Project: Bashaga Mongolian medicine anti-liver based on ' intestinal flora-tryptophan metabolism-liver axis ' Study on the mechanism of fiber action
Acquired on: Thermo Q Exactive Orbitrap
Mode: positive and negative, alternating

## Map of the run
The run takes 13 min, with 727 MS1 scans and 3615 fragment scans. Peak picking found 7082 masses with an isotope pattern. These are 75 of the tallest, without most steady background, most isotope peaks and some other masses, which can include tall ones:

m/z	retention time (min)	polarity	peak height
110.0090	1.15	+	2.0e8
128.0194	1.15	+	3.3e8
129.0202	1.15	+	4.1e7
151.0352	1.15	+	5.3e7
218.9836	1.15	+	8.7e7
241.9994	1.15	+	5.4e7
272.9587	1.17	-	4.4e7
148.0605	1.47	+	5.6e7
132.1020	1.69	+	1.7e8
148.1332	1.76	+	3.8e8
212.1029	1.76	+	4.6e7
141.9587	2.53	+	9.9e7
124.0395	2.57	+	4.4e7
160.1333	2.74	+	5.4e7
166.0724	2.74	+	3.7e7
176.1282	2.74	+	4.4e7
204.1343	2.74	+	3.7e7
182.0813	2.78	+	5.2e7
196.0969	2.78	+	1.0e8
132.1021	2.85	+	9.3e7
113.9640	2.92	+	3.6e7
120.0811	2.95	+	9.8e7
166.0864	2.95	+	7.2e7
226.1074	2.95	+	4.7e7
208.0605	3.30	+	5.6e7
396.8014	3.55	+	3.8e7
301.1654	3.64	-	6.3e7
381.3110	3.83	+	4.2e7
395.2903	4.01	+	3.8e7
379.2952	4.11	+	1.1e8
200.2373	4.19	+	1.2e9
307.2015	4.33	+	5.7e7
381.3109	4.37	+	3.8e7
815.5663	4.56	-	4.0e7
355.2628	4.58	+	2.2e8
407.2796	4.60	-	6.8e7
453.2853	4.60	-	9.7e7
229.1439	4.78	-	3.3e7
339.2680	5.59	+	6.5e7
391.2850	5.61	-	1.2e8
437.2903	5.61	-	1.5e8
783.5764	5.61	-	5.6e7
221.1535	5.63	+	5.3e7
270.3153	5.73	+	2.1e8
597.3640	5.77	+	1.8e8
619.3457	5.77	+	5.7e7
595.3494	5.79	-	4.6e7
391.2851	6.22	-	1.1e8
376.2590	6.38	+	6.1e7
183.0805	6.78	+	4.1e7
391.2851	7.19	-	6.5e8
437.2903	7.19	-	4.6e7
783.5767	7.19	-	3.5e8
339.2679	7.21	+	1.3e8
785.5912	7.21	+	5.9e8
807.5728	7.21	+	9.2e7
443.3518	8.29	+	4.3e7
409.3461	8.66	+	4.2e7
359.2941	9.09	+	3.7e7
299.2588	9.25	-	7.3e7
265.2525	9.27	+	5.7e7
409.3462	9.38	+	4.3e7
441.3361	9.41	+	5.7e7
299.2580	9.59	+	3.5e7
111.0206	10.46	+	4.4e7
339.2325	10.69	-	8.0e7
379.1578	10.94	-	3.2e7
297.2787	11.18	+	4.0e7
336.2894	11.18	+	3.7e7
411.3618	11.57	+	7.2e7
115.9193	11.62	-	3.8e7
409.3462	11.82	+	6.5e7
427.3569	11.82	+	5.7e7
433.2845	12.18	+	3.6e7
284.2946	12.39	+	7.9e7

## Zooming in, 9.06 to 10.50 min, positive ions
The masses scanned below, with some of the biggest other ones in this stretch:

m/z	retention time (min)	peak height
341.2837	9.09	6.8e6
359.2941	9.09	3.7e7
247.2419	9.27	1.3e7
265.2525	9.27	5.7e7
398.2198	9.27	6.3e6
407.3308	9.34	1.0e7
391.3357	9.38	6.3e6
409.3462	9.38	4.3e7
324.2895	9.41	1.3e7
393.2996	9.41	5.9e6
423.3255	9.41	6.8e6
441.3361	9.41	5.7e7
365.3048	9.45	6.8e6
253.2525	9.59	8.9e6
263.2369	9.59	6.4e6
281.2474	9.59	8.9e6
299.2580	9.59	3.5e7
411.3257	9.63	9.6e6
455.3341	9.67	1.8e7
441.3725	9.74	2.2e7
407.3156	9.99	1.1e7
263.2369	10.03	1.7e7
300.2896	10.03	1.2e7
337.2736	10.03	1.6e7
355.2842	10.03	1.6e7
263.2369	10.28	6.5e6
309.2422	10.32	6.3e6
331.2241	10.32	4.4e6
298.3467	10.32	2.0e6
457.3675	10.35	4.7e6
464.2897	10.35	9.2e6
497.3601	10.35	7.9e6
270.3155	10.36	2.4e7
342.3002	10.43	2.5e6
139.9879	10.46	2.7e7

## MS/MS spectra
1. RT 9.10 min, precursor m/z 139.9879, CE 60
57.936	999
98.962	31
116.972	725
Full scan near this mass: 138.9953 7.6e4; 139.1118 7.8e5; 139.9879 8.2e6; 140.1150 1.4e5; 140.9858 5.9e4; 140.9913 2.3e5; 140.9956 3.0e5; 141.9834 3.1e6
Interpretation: Reads as inorganic or metal-containing ion. Confidence 0.80.

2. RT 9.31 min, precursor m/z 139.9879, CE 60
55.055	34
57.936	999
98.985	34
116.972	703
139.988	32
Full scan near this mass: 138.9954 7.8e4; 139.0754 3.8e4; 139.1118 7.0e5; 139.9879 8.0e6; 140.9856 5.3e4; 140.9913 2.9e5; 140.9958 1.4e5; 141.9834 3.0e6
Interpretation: Reads as inorganic or metal-containing ion. Confidence 0.80.

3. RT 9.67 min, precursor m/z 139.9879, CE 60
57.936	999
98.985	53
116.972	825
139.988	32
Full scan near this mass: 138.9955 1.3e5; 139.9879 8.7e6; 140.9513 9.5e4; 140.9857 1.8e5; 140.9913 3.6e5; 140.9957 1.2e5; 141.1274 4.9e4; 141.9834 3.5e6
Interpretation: Reads as inorganic or metal-containing ion. Confidence 0.80.

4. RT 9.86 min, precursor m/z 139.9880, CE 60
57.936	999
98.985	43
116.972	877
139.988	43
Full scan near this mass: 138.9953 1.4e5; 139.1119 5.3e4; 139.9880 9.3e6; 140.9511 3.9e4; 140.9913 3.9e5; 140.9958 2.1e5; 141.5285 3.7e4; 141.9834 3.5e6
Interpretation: Reads as inorganic or metal-containing ion. Confidence 0.80.

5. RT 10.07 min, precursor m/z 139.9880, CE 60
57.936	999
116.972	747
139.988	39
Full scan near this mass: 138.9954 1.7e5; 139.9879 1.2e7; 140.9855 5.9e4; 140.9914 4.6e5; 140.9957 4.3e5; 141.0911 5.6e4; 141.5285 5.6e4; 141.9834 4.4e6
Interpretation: Reads as inorganic or metal-containing ion. Confidence 0.80.

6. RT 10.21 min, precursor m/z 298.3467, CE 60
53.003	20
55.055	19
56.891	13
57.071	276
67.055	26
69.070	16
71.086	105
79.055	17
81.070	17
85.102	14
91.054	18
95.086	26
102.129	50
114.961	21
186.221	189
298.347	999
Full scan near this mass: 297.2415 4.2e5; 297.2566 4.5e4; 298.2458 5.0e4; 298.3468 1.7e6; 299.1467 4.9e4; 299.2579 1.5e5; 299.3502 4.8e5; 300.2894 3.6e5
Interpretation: Fragment formulas: 186.221 C12H28N+, 57.071 C4H9+. Composition C20H44N+; not identified further. Confidence 1.00. Likely class: Organonitrogen compounds.

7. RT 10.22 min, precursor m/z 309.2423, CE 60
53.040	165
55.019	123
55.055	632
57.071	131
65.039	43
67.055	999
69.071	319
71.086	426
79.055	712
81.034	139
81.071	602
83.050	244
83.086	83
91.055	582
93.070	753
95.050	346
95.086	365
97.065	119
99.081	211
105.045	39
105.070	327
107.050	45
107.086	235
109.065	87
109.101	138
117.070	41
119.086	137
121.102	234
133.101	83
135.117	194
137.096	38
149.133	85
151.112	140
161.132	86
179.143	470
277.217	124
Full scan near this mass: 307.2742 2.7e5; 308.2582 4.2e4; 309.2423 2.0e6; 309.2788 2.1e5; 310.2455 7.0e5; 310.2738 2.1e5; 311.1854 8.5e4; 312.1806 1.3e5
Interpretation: Mass differences fit CH4O to 277.217. Fragment formulas: 93.070 C7H9+, 79.055 C6H7+, 67.055 C5H7+, 55.055 C4H7+. A weak lead: FA 18:3;O methyl ester, C19H32O3, [M+H]+. Confidence 0.62.

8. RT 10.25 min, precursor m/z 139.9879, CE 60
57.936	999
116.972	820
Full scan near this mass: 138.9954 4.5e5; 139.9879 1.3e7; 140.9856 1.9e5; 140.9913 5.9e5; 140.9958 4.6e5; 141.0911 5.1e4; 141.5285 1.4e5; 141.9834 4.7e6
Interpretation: Reads as inorganic or metal-containing ion. Confidence 0.80.

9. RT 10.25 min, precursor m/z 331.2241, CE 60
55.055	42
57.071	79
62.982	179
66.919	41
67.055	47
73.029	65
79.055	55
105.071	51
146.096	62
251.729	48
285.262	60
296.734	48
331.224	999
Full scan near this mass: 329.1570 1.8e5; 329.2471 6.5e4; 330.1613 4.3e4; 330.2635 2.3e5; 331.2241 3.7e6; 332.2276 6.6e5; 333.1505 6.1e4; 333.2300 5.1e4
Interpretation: Appears at about the same time as scan 7, and the two masses fit one molecule, C19H32O3, as [M+H]+ there and [M+Na]+ here. From this scan alone: By mass alone: 105.071 C8H9+, 73.029 C3H5O2+.

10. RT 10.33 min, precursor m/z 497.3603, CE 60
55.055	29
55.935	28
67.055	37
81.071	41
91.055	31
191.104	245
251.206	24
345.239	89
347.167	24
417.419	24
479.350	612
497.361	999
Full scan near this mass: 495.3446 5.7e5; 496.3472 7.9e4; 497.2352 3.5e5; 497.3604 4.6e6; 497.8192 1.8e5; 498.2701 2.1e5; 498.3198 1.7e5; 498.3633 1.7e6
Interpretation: Assigned ions: 191.104 C10H16NaO2+, 91.055 C7H7+, 81.071 C6H9+, 67.055 C5H7+, 55.055 C4H7+. Likely formula C30H50O4 ([M+Na]+, ion C30H50NaO4+).

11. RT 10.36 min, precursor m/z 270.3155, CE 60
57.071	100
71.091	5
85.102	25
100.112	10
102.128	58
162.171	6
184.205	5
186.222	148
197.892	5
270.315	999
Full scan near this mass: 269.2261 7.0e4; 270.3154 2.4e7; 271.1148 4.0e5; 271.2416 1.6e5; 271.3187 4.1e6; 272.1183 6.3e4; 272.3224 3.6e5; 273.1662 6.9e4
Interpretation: Assigned product ions: 186.222 C12H28N+, 102.128 C6H16N+, 100.112 C6H14N+, 85.102 C6H13+, 57.071 C4H9+. Composition C18H40N+; not identified further. Confidence 1.00. Likely class: Organonitrogen compounds.

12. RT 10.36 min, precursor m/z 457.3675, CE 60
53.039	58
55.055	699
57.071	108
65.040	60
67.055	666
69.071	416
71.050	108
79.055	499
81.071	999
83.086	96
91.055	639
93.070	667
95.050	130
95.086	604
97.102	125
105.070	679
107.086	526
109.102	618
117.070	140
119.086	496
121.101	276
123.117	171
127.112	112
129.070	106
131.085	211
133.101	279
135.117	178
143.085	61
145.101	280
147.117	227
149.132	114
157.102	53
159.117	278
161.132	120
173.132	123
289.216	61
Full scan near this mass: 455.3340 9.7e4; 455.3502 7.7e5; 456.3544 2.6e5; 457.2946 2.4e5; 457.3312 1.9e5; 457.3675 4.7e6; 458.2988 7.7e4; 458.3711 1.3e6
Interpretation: Fragments: 105.070 C8H9+, 93.070 C7H9+, 81.071 C6H9+, 55.055 C4H7+. Likely formula C30H48O3 ([M+H]+, ion C30H49O3+). Confidence 0.95. Likely class: Prenol lipids.

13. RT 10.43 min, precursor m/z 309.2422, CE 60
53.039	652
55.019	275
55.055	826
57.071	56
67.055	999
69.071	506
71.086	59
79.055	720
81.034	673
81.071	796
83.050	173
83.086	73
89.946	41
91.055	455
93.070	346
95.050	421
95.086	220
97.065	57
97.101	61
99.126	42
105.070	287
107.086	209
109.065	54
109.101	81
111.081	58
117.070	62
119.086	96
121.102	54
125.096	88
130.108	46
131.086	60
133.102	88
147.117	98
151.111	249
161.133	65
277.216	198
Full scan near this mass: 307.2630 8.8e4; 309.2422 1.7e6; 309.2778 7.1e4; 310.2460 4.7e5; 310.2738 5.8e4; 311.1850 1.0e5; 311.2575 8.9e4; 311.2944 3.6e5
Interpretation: Fragment formulas: 81.071 C6H9+, 81.034 C5H5O+, 79.055 C6H7+, 67.055 C5H7+, 55.055 C4H7+, 53.039 C4H5+. A weak lead: FA 18:3;O methyl ester, C19H32O3, [M+H]+. Confidence 0.61.

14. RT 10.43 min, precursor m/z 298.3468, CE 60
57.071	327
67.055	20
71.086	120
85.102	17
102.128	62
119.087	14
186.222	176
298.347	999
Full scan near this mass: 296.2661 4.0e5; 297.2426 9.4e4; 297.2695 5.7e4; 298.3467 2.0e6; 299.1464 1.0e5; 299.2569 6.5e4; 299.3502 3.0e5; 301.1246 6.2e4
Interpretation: Fragment formulas: 186.222 C12H28N+, 102.128 C6H16N+, 71.086 C5H11+, 57.071 C4H9+. Composition C20H44N+; not identified further. Confidence 1.00. Likely class: Organonitrogen compounds.

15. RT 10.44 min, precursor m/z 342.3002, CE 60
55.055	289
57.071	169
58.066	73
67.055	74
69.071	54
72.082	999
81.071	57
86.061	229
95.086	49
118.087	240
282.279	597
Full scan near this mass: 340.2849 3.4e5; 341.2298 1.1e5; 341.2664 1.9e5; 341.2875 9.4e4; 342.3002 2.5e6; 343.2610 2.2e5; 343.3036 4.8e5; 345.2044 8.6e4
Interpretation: Fragments: 118.087 C5H12NO2+, 86.061 C4H8NO+, 72.082 C4H10N+, 67.055 C5H7+, 57.071 C4H9+, 55.055 C4H7+. Likely formula C20H39NO3 ([M+H]+, ion C20H40NO3+). Confidence 0.85. Likely class: Carboxylic acids and derivatives.

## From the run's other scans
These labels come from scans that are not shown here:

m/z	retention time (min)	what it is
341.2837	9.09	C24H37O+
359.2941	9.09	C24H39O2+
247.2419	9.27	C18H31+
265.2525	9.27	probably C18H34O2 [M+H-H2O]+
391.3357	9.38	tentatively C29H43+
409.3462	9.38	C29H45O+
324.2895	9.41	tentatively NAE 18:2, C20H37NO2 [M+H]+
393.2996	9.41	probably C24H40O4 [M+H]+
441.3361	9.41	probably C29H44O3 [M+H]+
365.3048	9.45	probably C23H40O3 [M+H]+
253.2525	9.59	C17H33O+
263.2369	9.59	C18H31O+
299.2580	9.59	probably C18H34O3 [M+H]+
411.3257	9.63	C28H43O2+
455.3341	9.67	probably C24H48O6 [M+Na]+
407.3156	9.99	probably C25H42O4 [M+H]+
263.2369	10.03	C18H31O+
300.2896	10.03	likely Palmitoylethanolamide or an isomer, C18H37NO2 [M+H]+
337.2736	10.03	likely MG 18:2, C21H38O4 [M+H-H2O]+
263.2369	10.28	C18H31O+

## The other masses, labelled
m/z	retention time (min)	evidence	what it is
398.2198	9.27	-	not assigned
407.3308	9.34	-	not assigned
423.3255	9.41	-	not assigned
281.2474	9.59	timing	probably [M+H-H2O]+ of the molecule that gives 299.2580 (C18H34O3)
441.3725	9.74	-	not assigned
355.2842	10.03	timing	probably [M+H]+ of the molecule that gives 337.2736 (likely MG 18:2)
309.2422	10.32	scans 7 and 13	tentatively FA 18:3;O methyl ester, C19H32O3 [M+H]+
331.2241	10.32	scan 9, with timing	probably [M+Na]+ of the molecule that gives 309.2422 (tentatively FA 18:3;O methyl ester)
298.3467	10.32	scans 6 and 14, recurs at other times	C20H44N+ (perhaps background, or a peak's tail)
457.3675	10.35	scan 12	probably C30H48O3 [M+H]+
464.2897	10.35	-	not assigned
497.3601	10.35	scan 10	probably C30H50O4 [M+Na]+
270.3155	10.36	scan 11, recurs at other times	C18H40N+ (perhaps background, or a peak's tail)
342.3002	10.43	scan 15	probably C20H39NO3 [M+H]+
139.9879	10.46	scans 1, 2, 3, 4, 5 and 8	probably an inorganic or metal-containing ion

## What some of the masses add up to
- At 9.59 min, 2 masses probably come from one molecule, C18H34O3: 299.2580 [M+H]+ and 281.2474 [M+H-H2O]+.
- At 10.03 min, 2 masses probably come from one molecule, likely MG 18:2 (C21H38O4): 337.2736 [M+H-H2O]+ and 355.2842 [M+H]+.
- At 10.32 min, 2 masses probably come from one molecule, tentatively FA 18:3;O methyl ester (C19H32O3): 309.2422 [M+H]+ and 331.2241 [M+Na]+.